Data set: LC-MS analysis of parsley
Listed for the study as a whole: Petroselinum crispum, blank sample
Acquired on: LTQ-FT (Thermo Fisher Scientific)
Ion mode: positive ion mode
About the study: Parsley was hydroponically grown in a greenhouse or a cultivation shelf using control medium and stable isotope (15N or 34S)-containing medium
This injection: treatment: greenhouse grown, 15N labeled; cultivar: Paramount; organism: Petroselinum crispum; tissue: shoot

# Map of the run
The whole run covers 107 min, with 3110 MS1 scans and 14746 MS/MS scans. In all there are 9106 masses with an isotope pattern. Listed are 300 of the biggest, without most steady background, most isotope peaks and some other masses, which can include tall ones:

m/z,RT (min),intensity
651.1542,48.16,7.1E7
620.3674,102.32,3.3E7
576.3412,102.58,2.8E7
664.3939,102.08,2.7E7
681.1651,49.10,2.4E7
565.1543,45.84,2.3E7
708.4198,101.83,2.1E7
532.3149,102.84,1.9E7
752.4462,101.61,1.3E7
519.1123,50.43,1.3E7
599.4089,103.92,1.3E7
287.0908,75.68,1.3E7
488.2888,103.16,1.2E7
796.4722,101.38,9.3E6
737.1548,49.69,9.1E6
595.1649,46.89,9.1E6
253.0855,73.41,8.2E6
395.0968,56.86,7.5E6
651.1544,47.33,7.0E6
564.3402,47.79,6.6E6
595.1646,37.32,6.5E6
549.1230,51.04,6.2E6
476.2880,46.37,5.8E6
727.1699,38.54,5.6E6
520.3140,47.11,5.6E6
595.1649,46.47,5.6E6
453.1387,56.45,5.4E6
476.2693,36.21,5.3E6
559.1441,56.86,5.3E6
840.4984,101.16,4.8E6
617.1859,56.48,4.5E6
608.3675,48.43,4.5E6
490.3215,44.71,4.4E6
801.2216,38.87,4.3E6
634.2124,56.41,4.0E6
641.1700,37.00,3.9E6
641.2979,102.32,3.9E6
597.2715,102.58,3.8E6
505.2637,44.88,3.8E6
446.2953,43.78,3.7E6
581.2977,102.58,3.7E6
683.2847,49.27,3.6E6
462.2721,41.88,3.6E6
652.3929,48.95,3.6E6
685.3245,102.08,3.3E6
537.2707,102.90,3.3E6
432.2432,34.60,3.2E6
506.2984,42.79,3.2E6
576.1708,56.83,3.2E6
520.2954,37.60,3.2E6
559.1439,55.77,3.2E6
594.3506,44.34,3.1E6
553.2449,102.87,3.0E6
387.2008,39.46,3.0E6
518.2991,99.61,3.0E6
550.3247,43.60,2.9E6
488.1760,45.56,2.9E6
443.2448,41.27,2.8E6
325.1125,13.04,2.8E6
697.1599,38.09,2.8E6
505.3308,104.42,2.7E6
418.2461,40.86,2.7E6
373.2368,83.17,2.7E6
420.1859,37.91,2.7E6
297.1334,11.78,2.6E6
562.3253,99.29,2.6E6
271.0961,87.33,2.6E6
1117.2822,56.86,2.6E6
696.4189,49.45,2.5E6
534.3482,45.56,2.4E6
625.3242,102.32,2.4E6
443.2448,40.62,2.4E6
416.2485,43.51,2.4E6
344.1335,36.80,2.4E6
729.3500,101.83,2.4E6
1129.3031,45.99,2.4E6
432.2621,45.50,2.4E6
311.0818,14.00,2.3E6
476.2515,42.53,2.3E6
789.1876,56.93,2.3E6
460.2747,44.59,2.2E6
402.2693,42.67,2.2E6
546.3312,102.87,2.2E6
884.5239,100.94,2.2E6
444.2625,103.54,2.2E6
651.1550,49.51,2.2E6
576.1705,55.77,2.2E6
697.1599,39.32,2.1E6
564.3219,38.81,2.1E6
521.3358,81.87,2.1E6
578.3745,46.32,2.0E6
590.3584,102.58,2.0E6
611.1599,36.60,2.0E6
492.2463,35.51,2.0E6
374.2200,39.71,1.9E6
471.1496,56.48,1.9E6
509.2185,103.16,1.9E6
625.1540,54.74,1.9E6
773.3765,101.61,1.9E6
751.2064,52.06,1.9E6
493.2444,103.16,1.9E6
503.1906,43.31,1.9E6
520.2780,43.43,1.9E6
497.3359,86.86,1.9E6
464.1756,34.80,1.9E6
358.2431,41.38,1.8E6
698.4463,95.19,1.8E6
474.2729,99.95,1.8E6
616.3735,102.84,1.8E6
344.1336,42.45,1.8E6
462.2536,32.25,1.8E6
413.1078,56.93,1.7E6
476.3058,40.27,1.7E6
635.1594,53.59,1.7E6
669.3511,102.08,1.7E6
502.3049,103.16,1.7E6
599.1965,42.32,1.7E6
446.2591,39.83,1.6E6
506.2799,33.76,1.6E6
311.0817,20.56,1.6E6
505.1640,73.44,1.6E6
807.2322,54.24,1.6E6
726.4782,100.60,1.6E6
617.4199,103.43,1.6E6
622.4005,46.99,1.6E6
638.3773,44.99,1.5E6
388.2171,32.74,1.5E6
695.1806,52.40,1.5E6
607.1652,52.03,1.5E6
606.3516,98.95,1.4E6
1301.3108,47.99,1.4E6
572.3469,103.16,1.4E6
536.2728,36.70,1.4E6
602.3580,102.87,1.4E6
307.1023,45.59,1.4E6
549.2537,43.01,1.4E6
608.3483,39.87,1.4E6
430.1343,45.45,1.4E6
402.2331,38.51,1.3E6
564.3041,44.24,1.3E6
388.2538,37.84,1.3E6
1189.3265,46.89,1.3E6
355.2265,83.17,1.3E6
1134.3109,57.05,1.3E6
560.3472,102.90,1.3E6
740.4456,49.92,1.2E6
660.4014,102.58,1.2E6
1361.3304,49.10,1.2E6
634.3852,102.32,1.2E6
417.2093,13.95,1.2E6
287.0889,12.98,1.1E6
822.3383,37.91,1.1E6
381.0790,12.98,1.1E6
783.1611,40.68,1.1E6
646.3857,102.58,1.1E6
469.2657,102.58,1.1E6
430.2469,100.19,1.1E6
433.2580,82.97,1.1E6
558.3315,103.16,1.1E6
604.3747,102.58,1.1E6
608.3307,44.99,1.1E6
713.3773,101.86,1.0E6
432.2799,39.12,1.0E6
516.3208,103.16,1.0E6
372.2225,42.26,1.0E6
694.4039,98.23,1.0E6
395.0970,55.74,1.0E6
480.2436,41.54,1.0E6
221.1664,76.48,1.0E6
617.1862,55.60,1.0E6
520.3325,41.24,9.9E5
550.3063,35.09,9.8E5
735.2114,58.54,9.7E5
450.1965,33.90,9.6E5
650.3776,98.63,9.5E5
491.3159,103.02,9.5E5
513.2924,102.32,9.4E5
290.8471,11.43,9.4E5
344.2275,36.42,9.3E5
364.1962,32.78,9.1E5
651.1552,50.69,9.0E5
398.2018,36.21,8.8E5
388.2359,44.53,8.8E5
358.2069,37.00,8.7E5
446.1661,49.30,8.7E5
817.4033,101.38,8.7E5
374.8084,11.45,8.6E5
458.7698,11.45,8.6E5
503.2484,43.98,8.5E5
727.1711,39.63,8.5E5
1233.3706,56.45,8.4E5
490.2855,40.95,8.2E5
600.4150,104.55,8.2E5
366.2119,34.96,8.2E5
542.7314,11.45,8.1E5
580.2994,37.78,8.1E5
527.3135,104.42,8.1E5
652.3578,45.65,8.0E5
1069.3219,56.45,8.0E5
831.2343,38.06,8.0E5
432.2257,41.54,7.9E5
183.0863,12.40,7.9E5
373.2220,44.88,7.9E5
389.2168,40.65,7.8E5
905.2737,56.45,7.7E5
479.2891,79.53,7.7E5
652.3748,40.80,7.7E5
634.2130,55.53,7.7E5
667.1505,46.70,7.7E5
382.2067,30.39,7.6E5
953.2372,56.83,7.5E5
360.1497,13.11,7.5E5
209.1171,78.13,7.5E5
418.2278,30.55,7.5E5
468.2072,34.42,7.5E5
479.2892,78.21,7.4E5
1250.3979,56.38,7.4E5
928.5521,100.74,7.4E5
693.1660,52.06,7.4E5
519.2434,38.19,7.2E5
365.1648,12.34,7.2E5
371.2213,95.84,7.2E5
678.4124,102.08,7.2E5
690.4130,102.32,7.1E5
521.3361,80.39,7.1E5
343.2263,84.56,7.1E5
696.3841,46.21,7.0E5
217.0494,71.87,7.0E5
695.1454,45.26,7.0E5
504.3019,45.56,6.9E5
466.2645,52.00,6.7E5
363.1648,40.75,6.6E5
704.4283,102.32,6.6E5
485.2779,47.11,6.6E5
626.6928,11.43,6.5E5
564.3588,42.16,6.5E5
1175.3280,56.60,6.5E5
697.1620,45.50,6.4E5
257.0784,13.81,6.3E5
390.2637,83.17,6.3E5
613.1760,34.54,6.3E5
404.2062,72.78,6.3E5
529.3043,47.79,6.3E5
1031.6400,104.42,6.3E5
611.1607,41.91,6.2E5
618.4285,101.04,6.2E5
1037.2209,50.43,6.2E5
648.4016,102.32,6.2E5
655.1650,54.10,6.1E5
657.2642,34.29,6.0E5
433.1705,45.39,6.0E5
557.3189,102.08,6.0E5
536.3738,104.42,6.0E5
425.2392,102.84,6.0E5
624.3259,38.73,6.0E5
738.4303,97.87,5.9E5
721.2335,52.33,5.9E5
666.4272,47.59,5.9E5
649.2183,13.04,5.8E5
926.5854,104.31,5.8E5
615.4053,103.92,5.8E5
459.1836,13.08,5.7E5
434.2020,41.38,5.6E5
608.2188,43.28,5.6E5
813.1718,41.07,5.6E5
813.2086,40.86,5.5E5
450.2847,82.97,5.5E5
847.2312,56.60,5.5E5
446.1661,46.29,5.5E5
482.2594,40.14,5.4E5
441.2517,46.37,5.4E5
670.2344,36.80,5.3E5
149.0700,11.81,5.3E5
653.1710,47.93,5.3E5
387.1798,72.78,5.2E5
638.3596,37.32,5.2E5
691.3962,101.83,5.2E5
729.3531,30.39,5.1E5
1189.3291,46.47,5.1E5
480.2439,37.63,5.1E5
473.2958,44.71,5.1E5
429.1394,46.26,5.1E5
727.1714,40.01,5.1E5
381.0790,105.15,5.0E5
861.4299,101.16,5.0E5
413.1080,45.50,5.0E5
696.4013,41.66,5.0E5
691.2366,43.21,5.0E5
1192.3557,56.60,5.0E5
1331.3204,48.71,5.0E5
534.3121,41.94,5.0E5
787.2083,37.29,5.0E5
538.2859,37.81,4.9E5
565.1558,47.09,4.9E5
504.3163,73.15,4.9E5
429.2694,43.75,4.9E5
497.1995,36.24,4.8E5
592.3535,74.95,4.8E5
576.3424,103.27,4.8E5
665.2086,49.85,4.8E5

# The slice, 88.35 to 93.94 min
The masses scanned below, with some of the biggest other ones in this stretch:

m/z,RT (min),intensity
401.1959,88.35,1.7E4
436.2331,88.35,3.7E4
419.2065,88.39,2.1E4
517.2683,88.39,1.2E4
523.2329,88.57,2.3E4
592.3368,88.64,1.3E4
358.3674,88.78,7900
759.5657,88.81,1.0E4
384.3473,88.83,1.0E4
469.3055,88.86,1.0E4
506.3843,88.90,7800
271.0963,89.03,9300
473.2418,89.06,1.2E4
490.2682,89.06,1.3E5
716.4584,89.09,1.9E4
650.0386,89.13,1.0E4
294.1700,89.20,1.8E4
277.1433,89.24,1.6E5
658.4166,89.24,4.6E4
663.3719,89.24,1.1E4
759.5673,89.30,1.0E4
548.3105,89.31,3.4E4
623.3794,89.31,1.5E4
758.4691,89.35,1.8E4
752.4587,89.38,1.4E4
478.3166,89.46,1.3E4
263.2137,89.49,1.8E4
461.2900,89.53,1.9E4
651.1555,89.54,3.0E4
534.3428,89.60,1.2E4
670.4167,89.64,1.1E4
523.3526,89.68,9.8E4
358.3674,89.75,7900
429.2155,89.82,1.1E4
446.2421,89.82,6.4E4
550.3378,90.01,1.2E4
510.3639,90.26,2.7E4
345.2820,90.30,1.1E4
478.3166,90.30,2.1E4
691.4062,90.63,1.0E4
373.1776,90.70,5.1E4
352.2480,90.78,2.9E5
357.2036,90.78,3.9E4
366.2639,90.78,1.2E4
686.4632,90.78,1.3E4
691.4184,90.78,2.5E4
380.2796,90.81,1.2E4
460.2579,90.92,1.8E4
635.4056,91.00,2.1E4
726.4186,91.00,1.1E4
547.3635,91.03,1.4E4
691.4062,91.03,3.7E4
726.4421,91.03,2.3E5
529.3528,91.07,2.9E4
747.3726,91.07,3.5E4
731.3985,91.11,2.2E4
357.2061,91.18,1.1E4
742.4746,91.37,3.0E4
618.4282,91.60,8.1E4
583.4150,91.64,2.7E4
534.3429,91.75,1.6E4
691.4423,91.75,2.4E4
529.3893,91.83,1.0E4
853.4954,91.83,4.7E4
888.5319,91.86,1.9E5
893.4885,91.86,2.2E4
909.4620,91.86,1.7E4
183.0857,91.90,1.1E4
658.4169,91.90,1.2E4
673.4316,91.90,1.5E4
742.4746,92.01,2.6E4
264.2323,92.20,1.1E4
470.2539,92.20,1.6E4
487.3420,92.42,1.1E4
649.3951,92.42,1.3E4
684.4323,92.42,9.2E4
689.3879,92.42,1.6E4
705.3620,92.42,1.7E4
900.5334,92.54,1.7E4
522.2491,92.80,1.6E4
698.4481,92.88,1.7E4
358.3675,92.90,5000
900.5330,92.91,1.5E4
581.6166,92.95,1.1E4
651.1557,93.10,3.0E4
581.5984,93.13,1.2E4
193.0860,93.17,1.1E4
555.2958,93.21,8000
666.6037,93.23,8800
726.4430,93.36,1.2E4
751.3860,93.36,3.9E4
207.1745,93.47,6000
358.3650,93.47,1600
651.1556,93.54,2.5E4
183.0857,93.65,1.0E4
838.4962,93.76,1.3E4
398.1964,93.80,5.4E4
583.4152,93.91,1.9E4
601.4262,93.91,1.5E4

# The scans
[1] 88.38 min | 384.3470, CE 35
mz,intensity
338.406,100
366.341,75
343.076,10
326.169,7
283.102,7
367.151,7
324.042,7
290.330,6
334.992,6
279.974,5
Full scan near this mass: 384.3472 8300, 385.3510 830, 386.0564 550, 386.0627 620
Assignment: Best ion formula, uncertain: C23H46NO3+. Much of the strong signal is not assigned to this ion.

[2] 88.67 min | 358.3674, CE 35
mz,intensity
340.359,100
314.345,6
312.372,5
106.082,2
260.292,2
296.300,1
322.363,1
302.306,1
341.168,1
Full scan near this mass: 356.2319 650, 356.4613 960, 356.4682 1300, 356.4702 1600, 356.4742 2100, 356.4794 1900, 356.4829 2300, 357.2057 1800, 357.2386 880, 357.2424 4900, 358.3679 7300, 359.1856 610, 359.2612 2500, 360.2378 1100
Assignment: Best ion formula, uncertain: C22H48NO2+. This scan alone may not settle the call.

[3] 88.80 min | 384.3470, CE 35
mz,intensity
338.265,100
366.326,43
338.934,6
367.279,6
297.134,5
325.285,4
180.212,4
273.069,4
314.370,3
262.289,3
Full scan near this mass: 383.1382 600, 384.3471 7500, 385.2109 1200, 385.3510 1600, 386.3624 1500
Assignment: Best ion formula, uncertain: C23H46NO3+. Much of the strong signal is not assigned to this ion.

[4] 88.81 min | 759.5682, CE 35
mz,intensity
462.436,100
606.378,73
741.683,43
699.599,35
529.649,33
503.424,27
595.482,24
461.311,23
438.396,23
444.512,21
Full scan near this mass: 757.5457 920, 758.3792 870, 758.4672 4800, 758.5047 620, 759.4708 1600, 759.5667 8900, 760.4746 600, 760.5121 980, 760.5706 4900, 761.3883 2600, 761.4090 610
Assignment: Best ion formula, uncertain: C42H81NO8P+. What was isolated is the M+1 isotope of that ion.

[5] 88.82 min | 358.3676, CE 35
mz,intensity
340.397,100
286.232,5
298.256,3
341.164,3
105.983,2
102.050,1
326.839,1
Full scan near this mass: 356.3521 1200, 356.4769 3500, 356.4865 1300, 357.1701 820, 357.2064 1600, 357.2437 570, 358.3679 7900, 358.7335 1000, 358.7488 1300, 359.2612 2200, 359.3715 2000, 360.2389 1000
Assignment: Best ion formula, uncertain: C22H48NO2+. Much of the strong signal is not assigned to this ion.

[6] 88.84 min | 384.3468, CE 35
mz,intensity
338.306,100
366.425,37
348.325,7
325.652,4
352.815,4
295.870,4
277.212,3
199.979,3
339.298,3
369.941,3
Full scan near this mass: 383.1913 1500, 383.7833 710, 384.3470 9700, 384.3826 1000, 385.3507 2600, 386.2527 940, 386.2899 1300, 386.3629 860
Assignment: Ion formula C23H46NO3+; adduct and structure open. (p = 0.93).
Peak formulas, by exact mass: 338.306: C21H40NO2+; 348.325: C23H42NO+

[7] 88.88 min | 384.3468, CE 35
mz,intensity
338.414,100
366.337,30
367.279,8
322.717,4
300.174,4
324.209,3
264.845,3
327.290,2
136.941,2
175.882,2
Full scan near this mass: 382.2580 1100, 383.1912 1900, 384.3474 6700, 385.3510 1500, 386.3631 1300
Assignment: Best ion formula, uncertain: C23H46NO3+. Much of the strong signal is not assigned to this ion.

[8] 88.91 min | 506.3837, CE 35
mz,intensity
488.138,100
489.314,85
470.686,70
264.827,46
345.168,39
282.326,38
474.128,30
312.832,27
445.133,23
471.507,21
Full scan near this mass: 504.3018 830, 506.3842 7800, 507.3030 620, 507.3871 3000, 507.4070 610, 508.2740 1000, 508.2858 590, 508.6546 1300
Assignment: Best ion formula, uncertain: C30H52NO5+. Much of the strong signal is not assigned to this ion.

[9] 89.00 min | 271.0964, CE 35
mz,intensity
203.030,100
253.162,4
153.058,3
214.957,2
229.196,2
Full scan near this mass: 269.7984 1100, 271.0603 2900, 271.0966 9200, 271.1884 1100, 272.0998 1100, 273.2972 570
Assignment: Ion formula C16H15O4+; adduct and structure open. This scan alone may not settle the call. Much of the strong signal is not assigned to this ion.

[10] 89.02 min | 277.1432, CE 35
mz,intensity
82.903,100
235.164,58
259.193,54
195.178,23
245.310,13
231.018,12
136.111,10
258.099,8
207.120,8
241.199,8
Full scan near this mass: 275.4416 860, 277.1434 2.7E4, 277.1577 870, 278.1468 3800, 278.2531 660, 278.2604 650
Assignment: Best ion formula, uncertain: C16H21O4+. This ion alone may not settle the call. Much of the strong signal is not assigned to this ion.

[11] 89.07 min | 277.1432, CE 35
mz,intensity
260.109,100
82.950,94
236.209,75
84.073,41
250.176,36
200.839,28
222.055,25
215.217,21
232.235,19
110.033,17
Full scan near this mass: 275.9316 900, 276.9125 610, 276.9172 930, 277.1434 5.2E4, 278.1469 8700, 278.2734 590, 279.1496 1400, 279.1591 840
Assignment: Best ion formula, uncertain: C16H21O4+. This ion alone may not settle the call. Much of the strong signal is not assigned to this ion.

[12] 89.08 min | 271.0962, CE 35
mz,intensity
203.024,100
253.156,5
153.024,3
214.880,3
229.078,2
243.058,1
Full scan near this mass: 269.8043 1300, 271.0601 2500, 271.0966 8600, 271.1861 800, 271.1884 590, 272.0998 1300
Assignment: Ion formula C16H15O4+; adduct and structure open. This scan alone may not settle the call. Much of the strong signal is not assigned to this ion.

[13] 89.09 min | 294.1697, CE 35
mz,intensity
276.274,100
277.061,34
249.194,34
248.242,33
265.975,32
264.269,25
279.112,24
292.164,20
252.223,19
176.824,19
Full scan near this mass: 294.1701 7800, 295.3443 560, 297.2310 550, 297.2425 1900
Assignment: Ion formula C16H24NO4+; adduct and structure open. This scan alone may not settle the call. Much of the strong signal is not assigned to this ion.

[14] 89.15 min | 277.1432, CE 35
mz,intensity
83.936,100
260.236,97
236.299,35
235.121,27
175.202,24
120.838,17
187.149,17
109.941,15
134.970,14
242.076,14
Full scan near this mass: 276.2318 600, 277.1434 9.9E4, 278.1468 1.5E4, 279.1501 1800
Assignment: Best ion formula, uncertain: C16H21O4+. This ion alone may not settle the call. Much of the strong signal is not assigned to this ion.

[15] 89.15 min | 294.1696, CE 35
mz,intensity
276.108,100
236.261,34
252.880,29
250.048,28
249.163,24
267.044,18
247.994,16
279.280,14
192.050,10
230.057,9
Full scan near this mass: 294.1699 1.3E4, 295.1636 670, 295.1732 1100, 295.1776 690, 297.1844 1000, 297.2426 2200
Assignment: Ion formula C16H24NO4+; adduct and structure open. This scan alone may not settle the call. Much of the strong signal is not assigned to this ion.

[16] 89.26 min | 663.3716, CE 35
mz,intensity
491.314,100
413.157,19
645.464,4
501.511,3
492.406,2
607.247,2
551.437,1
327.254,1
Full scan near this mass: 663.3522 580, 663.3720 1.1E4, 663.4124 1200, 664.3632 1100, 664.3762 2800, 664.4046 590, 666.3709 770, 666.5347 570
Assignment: Candidate ion formulas, none certain: C30H56N4O10P+ 0.15.

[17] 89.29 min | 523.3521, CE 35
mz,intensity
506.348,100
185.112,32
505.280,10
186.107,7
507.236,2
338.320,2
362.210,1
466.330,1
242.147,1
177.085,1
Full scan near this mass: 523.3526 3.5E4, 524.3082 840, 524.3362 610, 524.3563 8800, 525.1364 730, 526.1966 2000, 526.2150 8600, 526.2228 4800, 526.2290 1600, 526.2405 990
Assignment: Candidate ion formulas, none certain: C24H51N4O6S+ 0.26.

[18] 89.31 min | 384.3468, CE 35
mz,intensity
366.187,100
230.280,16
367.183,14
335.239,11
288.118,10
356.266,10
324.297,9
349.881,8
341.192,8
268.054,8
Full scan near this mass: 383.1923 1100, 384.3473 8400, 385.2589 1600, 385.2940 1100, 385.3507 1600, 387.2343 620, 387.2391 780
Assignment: Best ion formula, uncertain: C23H46NO3+. This scan alone may not settle the call. Much of the strong signal is not assigned to this ion.

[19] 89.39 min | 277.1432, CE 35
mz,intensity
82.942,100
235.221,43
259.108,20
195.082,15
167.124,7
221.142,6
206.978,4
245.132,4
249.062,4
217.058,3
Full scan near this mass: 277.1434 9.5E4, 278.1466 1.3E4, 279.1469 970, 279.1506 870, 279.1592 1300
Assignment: Best ion formula, uncertain: C16H21O4+. This ion alone may not settle the call. Much of the strong signal is not assigned to this ion.

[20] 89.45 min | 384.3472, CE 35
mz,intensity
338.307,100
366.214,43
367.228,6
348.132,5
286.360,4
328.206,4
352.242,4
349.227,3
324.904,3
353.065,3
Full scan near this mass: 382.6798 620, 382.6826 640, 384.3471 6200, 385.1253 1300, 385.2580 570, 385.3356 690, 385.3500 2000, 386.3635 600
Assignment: Ion formula C23H46NO3+; adduct and structure open. (p = 0.90).
Peak formulas, by exact mass: 338.307: C21H40NO2+

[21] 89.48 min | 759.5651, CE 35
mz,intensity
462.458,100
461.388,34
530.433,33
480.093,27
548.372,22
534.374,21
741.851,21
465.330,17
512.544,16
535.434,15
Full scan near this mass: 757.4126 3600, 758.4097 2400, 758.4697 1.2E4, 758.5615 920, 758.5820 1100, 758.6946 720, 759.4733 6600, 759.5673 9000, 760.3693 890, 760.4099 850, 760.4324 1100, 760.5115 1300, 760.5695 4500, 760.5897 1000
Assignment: Best ion formula, uncertain: C41H80N2O8P+.

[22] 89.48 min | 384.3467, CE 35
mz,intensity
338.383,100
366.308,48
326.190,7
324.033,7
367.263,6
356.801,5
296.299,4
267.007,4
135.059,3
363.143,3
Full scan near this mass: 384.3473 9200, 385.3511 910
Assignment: Best ion formula, uncertain: C23H46NO3+. Much of the strong signal is not assigned to this ion.

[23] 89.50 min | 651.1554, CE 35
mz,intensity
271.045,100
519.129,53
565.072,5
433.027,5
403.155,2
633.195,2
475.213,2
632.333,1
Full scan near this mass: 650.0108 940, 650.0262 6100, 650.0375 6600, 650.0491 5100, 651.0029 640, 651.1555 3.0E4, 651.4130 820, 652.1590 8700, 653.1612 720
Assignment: Candidate ion formulas, none certain: C21H37N2O17P2+ 0.39.

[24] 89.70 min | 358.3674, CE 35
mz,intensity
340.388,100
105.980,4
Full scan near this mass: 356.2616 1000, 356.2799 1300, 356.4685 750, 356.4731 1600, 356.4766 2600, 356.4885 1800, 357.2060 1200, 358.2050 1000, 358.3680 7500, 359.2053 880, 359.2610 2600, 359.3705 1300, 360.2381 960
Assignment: Best ion formula, uncertain: C22H48NO2+. Much of the strong signal is not assigned to this ion.

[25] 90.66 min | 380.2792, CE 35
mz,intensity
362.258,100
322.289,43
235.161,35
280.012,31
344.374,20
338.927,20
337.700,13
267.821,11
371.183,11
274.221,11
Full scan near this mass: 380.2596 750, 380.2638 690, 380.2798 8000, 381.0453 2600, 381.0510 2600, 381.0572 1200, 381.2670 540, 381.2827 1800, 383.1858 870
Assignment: Best ion formula, uncertain: C22H38NO4+. Much of the strong signal is not assigned to this ion.

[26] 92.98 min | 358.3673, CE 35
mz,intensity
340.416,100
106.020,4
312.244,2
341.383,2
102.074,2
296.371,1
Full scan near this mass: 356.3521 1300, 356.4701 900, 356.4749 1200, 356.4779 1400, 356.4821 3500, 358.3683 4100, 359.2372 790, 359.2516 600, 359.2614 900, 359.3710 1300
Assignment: Best ion formula, uncertain: C22H48NO2+. Much of the strong signal is not assigned to this ion.

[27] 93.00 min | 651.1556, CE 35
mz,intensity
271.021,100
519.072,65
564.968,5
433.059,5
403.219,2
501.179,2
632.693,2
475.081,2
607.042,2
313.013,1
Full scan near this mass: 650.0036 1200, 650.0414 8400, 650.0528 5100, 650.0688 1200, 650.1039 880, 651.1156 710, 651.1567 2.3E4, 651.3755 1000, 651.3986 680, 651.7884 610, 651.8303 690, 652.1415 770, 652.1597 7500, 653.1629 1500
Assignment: Candidate ion formulas, none certain: C21H37N2O17P2+ 0.30.

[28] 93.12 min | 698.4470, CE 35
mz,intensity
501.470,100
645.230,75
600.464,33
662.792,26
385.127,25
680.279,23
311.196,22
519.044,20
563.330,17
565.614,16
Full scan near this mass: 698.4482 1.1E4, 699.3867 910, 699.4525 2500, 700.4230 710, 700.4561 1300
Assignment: Best ion formula, uncertain: C37H64NO11+. This scan alone may not settle the call. Much of the strong signal is not assigned to this ion.

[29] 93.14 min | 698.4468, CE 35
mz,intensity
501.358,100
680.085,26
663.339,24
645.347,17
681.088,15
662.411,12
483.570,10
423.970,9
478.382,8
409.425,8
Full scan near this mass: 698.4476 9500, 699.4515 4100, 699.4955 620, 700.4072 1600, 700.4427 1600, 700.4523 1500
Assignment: Best ion formula, uncertain: C37H64NO11+. Much of the strong signal is not assigned to this ion.

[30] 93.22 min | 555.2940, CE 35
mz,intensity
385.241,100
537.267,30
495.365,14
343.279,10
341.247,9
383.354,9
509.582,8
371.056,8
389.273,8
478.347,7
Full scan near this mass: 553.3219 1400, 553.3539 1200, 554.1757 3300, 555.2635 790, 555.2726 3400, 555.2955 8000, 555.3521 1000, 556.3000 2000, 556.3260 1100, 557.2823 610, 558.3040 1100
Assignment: Candidate ion formulas, none certain: C27H48N4O2PS2+ 0.14.

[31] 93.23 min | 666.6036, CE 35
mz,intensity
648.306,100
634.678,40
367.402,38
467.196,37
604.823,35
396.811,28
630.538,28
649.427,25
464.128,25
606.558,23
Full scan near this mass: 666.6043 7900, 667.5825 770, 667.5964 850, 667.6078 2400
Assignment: Best ion formula, uncertain: C41H80NO5+. This scan alone may not settle the call. Much of the strong signal is not assigned to this ion.

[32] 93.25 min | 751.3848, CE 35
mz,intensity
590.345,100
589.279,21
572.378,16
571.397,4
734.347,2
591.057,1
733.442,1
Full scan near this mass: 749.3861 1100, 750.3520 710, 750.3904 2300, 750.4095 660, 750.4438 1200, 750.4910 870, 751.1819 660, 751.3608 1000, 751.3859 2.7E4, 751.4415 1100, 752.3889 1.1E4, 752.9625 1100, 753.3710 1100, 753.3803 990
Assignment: Candidate ion formulas, none certain: C34H59N2O16+ 0.22.

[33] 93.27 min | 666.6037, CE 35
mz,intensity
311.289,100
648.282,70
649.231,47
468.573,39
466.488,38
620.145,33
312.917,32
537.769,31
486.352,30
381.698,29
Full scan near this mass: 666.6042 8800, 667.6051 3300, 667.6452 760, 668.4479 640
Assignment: Best ion formula, uncertain: C41H80NO5+. This scan alone may not settle the call. Much of the strong signal is not assigned to this ion.

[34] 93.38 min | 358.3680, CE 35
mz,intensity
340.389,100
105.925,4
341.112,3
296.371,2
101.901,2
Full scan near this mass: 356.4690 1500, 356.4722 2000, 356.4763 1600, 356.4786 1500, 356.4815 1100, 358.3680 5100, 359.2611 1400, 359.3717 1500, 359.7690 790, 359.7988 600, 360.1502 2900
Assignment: Best ion formula, uncertain: C22H48NO2+. Much of the strong signal is not assigned to this ion.

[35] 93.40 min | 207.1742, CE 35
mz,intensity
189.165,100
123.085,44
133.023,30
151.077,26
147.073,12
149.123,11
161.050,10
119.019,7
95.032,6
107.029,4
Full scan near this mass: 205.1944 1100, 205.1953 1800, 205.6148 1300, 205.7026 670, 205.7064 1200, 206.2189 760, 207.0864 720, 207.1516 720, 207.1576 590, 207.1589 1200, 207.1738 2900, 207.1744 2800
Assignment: Best ion formula, uncertain: C14H23O+. The call may need more than this one scan. Much of the strong signal is not assigned to this ion. The spectrum may be mixed.

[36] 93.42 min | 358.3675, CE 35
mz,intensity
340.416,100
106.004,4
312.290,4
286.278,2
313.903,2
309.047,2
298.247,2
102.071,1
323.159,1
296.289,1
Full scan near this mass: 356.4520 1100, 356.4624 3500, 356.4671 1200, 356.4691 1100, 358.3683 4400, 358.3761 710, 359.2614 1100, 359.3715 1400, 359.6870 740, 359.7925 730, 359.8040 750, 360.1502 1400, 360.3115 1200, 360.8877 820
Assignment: Best ion formula, uncertain: C22H48NO2+. Much of the strong signal is not assigned to this ion.

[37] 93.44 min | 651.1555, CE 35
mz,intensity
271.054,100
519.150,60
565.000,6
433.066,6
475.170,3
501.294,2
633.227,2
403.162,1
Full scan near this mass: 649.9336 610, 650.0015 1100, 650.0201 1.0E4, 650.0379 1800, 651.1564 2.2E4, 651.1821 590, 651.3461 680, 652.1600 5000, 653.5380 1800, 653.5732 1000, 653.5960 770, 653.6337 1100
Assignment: Best ion formula, uncertain: C27H32NaO17+. This scan alone may not settle the call. (p = 0.72)

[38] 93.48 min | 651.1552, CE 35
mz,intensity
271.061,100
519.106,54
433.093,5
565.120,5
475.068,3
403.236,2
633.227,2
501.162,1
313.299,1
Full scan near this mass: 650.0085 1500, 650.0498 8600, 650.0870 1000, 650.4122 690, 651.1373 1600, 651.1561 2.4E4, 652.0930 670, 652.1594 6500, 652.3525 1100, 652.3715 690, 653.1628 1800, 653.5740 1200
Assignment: Best ion formula, uncertain: C27H32NaO17+. This scan alone may not settle the call. (p = 0.72).
Peak formulas, by exact mass: 271.061: C15H11O5+; 433.093: C24H17O8+; 565.120: C25H25O15+

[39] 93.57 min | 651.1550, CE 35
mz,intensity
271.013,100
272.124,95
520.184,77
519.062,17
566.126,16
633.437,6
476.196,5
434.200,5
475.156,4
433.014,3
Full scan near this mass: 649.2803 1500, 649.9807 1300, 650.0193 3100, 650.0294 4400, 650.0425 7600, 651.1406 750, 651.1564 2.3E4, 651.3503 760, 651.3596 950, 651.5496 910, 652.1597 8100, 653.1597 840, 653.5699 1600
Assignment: Best ion formula, uncertain: C27H32NaO17+. This scan alone may not settle the call.

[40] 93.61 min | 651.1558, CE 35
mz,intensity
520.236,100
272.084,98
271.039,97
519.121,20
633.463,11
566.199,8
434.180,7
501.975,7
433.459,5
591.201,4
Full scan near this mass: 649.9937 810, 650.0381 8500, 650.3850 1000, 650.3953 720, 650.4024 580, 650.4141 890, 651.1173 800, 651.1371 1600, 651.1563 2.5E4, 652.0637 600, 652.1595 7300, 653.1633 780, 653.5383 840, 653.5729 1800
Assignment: Best ion formula, uncertain: C27H32NaO17+. This scan alone may not settle the call. (p = 0.72).
Peak formulas, by exact mass: 272.084: C19H12O2+•

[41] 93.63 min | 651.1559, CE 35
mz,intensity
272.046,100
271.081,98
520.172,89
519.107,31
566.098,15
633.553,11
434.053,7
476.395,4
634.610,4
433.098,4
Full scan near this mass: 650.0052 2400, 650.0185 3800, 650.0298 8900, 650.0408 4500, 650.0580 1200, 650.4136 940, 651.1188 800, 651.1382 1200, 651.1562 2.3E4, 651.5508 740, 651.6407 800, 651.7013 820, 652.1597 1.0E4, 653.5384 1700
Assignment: Best ion formula, uncertain: C27H32NaO17+. This scan alone may not settle the call. (p = 0.72).
Peak formulas, by exact mass: 271.081: C12H15O7+

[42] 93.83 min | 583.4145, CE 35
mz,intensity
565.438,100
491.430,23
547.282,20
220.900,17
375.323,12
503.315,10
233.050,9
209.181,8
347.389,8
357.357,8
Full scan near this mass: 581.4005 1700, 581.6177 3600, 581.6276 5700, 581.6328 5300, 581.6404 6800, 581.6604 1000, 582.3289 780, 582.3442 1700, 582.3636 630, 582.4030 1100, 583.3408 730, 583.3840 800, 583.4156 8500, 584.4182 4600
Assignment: Best ion formula, uncertain: C40H55O3+. This ion alone may not settle the call. Much of the strong signal is not assigned to this ion.

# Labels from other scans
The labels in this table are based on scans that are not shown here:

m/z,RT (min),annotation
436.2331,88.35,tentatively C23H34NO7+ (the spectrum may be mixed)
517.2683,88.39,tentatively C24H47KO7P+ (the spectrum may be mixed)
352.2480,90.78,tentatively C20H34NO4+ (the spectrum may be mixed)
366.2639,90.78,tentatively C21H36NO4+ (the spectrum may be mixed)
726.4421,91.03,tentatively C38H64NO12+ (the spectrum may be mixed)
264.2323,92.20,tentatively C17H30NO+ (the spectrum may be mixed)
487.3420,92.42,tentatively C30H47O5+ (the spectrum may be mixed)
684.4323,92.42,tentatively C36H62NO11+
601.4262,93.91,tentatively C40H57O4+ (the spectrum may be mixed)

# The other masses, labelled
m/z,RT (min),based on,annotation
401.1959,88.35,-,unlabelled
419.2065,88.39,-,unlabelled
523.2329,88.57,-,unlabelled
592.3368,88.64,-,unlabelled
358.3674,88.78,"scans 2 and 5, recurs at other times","tentatively C22H48NO2+ (perhaps background, or a peak's tail)"
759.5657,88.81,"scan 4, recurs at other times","perhaps an isotope peak of C42H81NO8P+ (perhaps background, or a peak's tail)"
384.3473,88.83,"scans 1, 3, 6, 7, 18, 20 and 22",tentatively C23H46NO3+ (the spectrum may be mixed)
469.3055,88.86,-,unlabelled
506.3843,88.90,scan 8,tentatively C30H52NO5+ (the spectrum may be mixed)
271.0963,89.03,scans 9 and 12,probably C16H15O4+ (the spectrum may be mixed)
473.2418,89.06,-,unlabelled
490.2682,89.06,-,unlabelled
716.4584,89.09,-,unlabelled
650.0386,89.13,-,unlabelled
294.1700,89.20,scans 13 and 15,probably C16H24NO4+ (the spectrum may be mixed)
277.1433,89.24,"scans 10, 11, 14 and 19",tentatively C16H21O4+ (the spectrum may be mixed)
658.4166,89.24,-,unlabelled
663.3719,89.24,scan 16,unlabelled
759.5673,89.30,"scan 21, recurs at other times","tentatively C41H80N2O8P+ (perhaps background, or a peak's tail)"
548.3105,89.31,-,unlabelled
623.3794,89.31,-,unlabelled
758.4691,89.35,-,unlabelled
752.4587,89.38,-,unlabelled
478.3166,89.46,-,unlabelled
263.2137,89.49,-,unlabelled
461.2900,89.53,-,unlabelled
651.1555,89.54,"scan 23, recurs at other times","unlabelled (perhaps background, or a peak's tail)"
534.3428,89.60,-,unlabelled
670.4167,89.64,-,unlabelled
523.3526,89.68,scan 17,unlabelled
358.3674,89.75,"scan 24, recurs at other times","tentatively C22H48NO2+ (the spectrum may be mixed) (perhaps background, or a peak's tail)"
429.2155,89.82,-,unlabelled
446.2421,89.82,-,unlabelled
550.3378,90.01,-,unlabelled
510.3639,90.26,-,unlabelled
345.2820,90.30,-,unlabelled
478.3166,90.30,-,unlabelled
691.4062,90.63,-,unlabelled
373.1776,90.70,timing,probably [M+K]+ of the molecule that gives 352.2480 (tentatively C20H30O4)
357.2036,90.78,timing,probably [M+Na]+ of the molecule that gives 352.2480 (tentatively C20H30O4)
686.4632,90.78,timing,probably [2M+NH4]+ of the molecule that gives 352.2480 (tentatively C20H30O4)
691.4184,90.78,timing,probably [2M+Na]+ of the molecule that gives 352.2480 (tentatively C20H30O4)
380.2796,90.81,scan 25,tentatively C22H38NO4+ (the spectrum may be mixed)
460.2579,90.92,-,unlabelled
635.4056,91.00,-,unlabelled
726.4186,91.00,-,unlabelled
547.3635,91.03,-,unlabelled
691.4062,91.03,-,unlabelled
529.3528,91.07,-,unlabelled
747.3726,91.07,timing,probably [M+K]+ of the molecule that gives 726.4421 (tentatively C38H60O12)
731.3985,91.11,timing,probably [M+Na]+ of the molecule that gives 726.4421 (tentatively C38H60O12)
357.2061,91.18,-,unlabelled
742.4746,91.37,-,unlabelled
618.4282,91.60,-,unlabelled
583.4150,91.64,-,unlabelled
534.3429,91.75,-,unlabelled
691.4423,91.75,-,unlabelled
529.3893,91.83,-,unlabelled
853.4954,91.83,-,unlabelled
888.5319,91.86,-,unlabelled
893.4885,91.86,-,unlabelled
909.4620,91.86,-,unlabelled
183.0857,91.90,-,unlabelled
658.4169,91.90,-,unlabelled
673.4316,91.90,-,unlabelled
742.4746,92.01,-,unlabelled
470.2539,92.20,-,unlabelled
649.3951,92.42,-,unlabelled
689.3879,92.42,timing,probably [M+Na]+ of the molecule that gives 684.4323 (tentatively C36H58O11)
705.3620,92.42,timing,probably [M+K]+ of the molecule that gives 684.4323 (tentatively C36H58O11)
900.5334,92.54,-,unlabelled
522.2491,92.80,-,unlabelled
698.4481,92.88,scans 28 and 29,tentatively C37H64NO11+ (the spectrum may be mixed)
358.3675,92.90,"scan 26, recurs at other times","tentatively C22H48NO2+ (the spectrum may be mixed) (perhaps background, or a peak's tail)"
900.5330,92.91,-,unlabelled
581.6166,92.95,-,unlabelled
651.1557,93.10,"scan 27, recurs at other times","unlabelled (perhaps background, or a peak's tail)"
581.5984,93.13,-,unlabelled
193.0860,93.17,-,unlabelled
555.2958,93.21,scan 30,unlabelled
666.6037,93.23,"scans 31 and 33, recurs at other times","tentatively C41H80NO5+ (the spectrum may be mixed) (perhaps background, or a peak's tail)"
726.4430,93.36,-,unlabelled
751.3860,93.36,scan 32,unlabelled
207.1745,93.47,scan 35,tentatively C14H23O+ (the spectrum may be mixed)
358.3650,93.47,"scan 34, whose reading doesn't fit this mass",unlabelled
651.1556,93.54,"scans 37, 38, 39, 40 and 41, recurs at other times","tentatively C27H32NaO17+ (perhaps background, or a peak's tail)"
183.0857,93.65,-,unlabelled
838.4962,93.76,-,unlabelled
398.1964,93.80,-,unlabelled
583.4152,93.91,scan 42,tentatively C40H55O3+ (the spectrum may be mixed)

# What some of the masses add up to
- At 90.78 min, 5 masses probably come from one molecule, C20H30O4: 352.2480 [M+NH4]+, 357.2036 [M+Na]+, 373.1776 [M+K]+, 691.4184 [2M+Na]+ and 686.4632 [2M+NH4]+.
- At 91.03 min, 3 masses probably come from one molecule, C38H60O12: 726.4421 [M+NH4]+, 731.3985 [M+Na]+ and 747.3726 [M+K]+.
- At 92.42 min, 3 masses probably come from one molecule, C36H58O11: 684.4323 [M+NH4]+, 689.3879 [M+Na]+ and 705.3620 [M+K]+.